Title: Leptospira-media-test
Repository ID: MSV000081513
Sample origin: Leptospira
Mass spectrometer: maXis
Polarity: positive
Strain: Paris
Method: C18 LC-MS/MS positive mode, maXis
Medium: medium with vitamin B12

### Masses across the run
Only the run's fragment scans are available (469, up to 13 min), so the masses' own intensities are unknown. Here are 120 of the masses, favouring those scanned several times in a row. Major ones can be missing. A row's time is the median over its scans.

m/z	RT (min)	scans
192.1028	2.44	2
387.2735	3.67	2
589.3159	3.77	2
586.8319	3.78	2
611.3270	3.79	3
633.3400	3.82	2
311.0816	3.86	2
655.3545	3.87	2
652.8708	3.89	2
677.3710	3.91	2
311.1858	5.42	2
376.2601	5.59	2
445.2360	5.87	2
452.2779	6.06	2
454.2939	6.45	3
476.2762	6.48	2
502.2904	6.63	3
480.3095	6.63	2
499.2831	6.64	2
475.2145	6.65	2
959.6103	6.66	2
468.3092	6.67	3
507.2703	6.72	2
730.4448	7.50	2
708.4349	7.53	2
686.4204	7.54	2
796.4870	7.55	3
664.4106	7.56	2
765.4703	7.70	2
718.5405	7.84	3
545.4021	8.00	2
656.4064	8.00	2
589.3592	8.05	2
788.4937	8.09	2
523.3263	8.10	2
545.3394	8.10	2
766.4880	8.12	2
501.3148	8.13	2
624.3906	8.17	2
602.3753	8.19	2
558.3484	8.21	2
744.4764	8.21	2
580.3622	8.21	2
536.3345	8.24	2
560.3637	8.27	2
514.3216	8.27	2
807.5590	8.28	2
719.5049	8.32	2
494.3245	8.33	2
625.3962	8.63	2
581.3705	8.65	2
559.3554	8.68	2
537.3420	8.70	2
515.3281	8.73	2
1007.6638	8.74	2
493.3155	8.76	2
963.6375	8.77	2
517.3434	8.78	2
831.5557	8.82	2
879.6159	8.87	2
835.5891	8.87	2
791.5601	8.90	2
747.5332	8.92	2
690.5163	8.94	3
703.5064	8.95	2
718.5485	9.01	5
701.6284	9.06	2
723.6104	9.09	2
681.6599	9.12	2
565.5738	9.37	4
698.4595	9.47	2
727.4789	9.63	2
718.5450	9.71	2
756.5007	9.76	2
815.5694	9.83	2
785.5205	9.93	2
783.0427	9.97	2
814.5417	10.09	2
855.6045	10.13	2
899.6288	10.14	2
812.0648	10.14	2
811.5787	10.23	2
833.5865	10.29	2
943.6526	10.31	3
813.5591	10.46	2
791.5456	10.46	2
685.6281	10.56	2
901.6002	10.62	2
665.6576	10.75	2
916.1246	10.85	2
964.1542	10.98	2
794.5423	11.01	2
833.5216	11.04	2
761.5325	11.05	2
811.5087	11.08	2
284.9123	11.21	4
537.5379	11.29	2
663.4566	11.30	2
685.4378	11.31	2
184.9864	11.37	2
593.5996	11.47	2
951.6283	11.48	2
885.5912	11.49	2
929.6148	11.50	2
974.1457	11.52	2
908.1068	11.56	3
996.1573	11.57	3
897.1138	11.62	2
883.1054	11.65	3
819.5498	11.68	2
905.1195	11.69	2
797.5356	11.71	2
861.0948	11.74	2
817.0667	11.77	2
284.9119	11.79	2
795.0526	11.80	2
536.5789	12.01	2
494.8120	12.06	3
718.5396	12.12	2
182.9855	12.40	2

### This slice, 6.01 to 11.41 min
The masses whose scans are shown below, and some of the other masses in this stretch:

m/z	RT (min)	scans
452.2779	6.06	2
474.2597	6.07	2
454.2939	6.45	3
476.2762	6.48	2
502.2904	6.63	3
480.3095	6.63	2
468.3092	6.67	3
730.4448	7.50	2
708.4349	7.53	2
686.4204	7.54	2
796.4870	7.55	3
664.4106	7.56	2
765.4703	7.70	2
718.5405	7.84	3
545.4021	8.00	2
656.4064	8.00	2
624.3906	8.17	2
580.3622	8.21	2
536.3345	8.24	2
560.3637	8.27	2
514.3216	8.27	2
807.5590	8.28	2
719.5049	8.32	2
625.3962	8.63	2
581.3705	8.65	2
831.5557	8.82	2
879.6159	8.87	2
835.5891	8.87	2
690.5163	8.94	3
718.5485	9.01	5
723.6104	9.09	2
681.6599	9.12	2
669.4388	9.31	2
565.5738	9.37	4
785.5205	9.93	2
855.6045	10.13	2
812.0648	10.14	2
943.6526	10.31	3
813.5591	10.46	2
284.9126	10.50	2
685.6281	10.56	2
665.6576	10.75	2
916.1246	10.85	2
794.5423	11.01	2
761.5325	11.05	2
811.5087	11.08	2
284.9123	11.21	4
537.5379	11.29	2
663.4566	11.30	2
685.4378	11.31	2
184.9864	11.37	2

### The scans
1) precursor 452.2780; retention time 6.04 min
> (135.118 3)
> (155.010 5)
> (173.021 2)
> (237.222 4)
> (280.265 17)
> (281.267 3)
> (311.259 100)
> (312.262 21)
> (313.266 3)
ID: lysophosphatidylethanolamine; LPE 16:1; C21H42NO7P; [M+H]+.
Peak assignments:
- m/z 155.010 C3H8O5P+
- m/z 280.265 C18H34NO+ (loss of C3H9O6P)
- m/z 311.259 C19H35O3+ (loss of C2H8NO4P)

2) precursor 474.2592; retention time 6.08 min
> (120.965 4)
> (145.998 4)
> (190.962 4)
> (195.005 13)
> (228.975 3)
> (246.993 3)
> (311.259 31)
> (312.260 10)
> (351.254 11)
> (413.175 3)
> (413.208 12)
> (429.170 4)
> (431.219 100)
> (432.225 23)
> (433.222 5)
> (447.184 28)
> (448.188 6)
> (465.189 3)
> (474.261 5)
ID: Appears at about the same time as scan 1, and together they fit one molecule, C21H42NO7P, as [M+H]+ there and [M+Na]+ here. A weak lead: LPE 16:1, C21H42NO7P, [M+Na]+. (p = 0.51).
Peak assignments:
- m/z 311.259 C19H35O3+ (loss of C2H7NNaO4P)
- m/z 413.208 C19H35NaO6P+ (loss of C2H7NO)
- m/z 431.219 C19H37NaO7P+ (loss of C2H5N)
- m/z 474.261 precursor

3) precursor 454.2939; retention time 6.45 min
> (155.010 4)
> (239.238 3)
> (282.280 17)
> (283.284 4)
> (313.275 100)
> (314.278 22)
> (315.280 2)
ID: Level 3: LPE 16:0 | C21H44NO7P | [M+H]+. The spectrum gives chain length, not branching or attachment site.
Peak assignments:
- m/z 282.280 C18H36NO+ (loss of C3H9O6P)
- m/z 313.275 C19H37O3+ (loss of C2H8NO4P)

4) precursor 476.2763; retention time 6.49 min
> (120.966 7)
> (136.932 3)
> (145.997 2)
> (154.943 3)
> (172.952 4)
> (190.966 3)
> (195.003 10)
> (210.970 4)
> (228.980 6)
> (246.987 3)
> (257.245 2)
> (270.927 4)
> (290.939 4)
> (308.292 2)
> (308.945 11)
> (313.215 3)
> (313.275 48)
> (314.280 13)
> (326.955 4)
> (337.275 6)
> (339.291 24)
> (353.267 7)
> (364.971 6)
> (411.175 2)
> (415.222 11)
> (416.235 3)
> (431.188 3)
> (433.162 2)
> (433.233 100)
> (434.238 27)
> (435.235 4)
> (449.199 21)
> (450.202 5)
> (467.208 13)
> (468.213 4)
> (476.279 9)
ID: Elutes with scan 3, and together they fit one molecule, C21H44NO7P, as [M+H]+ there and [M+Na]+ here. A weak lead: LPE 16:0, C21H44NO7P, [M+Na]+. (p = 0.58).
Peak assignments:
- m/z 195.003 C3H9NaO6P+
- m/z 313.275 C19H37O3+ (loss of C2H7NNaO4P)
- m/z 353.267 C19H38NaO4+ (loss of C2H6NO3P)
- m/z 415.222 C19H37NaO6P+ (loss of C2H7NO)
- m/z 433.233 C19H39NaO7P+ (loss of C2H5N)
- m/z 476.279 precursor

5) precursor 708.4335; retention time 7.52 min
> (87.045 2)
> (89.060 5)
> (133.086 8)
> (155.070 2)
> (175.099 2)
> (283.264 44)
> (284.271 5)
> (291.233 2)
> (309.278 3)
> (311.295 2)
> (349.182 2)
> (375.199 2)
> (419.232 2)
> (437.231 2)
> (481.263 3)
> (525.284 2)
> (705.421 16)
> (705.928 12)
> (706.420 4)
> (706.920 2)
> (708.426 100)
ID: Small ions: 89.060 C4H9O2+.

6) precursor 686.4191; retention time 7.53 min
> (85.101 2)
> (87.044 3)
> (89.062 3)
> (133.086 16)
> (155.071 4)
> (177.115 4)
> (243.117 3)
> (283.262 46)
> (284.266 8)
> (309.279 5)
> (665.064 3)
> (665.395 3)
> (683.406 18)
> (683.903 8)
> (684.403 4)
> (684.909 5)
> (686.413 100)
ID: Small ions: 155.071 C8H11O3+, 87.044 C4H7O2+, 85.101 C6H13+.

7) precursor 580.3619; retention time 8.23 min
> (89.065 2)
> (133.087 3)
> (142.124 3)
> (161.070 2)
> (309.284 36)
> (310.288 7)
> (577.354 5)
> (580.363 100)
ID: Small ions: 142.124 C8H16NO+.

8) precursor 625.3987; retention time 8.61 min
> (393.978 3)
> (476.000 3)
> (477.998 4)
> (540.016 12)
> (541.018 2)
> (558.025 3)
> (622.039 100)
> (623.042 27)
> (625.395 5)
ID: Best ion formula, uncertain: C34H57O10+. The call may need more than this one scan. Much of the strong signal is not assigned to this ion.

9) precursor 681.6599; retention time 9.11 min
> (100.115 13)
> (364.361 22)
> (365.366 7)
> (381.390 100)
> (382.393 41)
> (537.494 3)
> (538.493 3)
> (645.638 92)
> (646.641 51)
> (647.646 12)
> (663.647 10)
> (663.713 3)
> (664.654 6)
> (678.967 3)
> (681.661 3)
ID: Mass differences fit H2O to 663.647, 2 H2O to 645.638.

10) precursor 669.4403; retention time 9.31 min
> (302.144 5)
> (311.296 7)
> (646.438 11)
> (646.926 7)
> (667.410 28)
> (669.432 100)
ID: Best ion formula, uncertain: C40H61O8+. A better scan would help confirm this.

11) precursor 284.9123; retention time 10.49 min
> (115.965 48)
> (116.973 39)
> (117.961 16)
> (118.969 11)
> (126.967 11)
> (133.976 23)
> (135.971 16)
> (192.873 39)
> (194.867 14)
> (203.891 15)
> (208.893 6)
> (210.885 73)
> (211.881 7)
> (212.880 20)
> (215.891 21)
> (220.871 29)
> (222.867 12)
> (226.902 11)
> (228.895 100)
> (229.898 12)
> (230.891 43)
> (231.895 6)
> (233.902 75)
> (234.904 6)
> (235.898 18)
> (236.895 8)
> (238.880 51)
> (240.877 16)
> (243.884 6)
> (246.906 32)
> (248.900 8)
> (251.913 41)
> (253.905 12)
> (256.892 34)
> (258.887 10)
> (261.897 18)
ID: Likely inorganic or metal-containing ion. (p = 0.80)

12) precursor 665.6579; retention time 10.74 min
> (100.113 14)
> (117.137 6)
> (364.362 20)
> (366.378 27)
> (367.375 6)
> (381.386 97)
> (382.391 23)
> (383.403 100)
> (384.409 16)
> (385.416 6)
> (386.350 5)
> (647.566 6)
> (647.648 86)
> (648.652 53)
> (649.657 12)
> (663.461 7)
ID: Likely formula C42H84N2O3 ([M+H]+, ion C42H85N2O3+). (p = 0.98). Likely class: Fatty Acyls.
Ranked candidates for C42H84N2O3 [M+H]+:
- CCCCCCCCCCCCCCCCCC(=O)NCCCCCCNC(=O)CCCCCCCCCCC(O)CCCCCC (in silico): 19%
- something else: 81%
Peak assignments:
- m/z 381.386 C24H49N2O+
- m/z 385.416 C24H53N2O+
- m/z 647.648 C42H83N2O2+ (loss of H2O)

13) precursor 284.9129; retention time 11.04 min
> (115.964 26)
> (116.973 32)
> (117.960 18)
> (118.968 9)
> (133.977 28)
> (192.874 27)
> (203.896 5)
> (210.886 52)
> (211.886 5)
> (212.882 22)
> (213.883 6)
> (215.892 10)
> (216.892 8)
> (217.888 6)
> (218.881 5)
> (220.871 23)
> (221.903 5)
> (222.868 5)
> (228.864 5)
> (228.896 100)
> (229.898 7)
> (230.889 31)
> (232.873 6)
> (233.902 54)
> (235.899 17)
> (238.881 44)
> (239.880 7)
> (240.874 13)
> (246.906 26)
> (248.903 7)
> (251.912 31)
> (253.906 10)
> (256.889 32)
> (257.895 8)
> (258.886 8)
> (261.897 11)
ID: Likely inorganic or metal-containing ion. (p = 0.80)

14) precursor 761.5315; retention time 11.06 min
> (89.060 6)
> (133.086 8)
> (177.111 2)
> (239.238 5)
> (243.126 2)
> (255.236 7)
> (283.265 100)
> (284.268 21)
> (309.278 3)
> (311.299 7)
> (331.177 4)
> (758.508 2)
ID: Small ions: 89.060 C4H9O2+.

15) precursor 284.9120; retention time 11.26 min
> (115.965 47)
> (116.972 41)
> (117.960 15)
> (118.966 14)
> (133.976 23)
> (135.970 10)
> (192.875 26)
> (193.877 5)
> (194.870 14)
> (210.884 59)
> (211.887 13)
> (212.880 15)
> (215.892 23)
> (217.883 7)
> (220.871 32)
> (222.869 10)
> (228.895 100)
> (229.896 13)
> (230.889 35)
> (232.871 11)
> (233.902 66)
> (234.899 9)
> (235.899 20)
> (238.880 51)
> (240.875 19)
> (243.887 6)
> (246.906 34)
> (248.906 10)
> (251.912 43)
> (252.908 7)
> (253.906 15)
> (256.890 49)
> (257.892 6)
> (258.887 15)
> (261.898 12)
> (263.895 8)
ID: Likely inorganic or metal-containing ion. (p = 0.80)

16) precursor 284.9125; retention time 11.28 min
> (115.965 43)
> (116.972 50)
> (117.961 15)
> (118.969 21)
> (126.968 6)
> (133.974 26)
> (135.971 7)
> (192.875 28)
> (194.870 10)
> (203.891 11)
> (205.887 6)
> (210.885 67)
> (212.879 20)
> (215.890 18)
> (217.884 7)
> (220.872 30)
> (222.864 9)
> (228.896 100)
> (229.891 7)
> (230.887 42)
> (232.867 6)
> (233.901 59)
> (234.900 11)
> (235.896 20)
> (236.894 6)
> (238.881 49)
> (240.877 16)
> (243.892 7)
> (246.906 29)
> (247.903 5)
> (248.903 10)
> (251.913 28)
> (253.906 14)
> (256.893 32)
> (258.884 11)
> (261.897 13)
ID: Likely inorganic or metal-containing ion. (p = 0.80)

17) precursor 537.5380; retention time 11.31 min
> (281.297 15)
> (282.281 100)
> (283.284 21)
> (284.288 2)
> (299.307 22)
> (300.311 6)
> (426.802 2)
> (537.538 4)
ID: Ion formula C34H69N2O2+; adduct and structure open. A better scan would help confirm this.

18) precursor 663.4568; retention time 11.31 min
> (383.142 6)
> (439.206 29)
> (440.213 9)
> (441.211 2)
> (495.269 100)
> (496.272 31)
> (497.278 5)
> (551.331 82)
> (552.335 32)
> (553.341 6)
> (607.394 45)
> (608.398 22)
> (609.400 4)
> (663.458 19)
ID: Neutral formula C42H63O4P ([M+H]+); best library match Tris(2,4-di-tert-butylphenyl)phosphate, SMILES C(C)(C)(C)c1ccc(OP(=O)(Oc2ccc(C(C)(C)C)cc2C(C)(C)C)Oc2ccc(C(C)(C)C)cc2C(C)(C)C)c(C(C)(C)C)c1. Stereochemistry is not determined. Compound class: Organic acids and derivatives / Organic phosphoric acids and derivatives.
Peak assignments:
- m/z 383.142 C22H24O4P+
- m/z 495.269 C30H40O4P+ (loss of C12H24)
- m/z 551.331 C34H48O4P+ (loss of C8H16)
- m/z 607.394 C38H56O4P+ (loss of C4H8)
- m/z 663.458 precursor

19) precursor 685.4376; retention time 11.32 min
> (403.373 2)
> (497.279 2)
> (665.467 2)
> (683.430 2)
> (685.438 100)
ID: Appears at about the same time as scan 18, and the two masses fit one molecule, C42H63O4P, as [M+H]+ there and [M+Na]+ here. So this ion is probably C42H63NaO4P+.

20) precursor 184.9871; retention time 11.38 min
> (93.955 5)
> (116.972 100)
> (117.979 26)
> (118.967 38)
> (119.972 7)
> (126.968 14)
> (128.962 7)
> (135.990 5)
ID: Likely inorganic or metal-containing ion. (p = 0.80)

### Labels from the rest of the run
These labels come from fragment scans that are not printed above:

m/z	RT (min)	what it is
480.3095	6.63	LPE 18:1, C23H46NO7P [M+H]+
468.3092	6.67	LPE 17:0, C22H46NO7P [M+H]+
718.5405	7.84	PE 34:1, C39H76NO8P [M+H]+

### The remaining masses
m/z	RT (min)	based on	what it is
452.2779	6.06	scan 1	LPE 16:1, C21H42NO7P [M+H]+
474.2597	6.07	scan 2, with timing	probably [M+Na]+ of the molecule that gives 452.2779 (LPE 16:1)
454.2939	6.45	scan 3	LPE 16:0, C21H44NO7P [M+H]+
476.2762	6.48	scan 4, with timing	probably [M+Na]+ of the molecule that gives 454.2939 (LPE 16:0)
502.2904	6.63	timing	probably [M+Na]+ of the molecule that gives 480.3095 (LPE 18:1)
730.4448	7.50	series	probably an ethoxylated polymer, one of a series 44.026 Da apart in neutral mass
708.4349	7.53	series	probably an ethoxylated polymer, one of a series 44.026 Da apart in neutral mass
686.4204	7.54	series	probably an ethoxylated polymer, one of a series 44.026 Da apart in neutral mass
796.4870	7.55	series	probably an ethoxylated polymer, one of a series 44.026 Da apart in neutral mass
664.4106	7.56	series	probably an ethoxylated polymer, one of a series 44.026 Da apart in neutral mass
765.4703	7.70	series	probably an ethoxylated polymer, one of a series 44.026 Da apart in neutral mass
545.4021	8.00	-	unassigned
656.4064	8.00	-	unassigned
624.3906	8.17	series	probably an ethoxylated polymer, one of a series 44.026 Da apart in neutral mass
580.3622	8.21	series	probably an ethoxylated polymer, one of a series 44.026 Da apart in neutral mass
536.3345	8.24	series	probably an ethoxylated polymer, one of a series 44.026 Da apart in neutral mass
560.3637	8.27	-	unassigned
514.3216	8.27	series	probably an ethoxylated polymer, one of a series 44.026 Da apart in neutral mass
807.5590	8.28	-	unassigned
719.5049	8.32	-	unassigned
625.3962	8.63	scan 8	tentatively C34H57O10+ (the spectrum may be mixed), in a PEG-type series, so probably a contaminant
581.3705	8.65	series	probably an ethoxylated polymer, one of a series 44.026 Da apart in neutral mass
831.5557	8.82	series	probably an ethoxylated polymer, one of a series 44.026 Da apart in neutral mass
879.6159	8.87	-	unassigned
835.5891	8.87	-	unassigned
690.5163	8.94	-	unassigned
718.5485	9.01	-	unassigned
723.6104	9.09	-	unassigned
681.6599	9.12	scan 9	unassigned
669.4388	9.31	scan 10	tentatively C40H61O8+
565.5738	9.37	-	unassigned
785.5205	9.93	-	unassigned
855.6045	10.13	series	probably an ethoxylated polymer, one of a series 44.026 Da apart in neutral mass
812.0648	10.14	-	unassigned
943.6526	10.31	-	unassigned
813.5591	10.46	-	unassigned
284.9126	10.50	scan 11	probably an inorganic or metal-containing ion
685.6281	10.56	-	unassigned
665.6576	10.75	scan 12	probably C42H84N2O3 [M+H]+
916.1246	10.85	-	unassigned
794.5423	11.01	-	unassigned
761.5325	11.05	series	probably an ethoxylated polymer, one of a series 44.026 Da apart in neutral mass
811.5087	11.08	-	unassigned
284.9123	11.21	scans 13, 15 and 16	probably an inorganic or metal-containing ion
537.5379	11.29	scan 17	probably C34H69N2O2+
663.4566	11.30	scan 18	putatively Tris(2,4-di-tert-butylphenyl)phosphate, C42H63O4P [M+H]+, usually a lab contaminant
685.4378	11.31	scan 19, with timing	probably [M+Na]+ of the molecule that gives 663.4566 (putatively Tris(2,4-di-tert-butylphenyl)phosphate), usually a lab contaminant
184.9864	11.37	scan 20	probably an inorganic or metal-containing ion

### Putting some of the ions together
- At 6.06 min, 2 masses probably come from one molecule, LPE 16:1 (C21H42NO7P): 452.2779 [M+H]+ and 474.2597 [M+Na]+.
- At 6.45 min, 2 masses probably come from one molecule, LPE 16:0 (C21H44NO7P): 454.2939 [M+H]+ and 476.2762 [M+Na]+.
- At 6.63 min, 2 masses probably come from one molecule, LPE 18:1 (C23H46NO7P): 480.3095 [M+H]+ and 502.2904 [M+Na]+.
- At 11.30 min, 2 masses probably come from one molecule, putatively Tris(2,4-di-tert-butylphenyl)phosphate (C42H63O4P), usually a lab contaminant: 663.4566 [M+H]+ and 685.4378 [M+Na]+.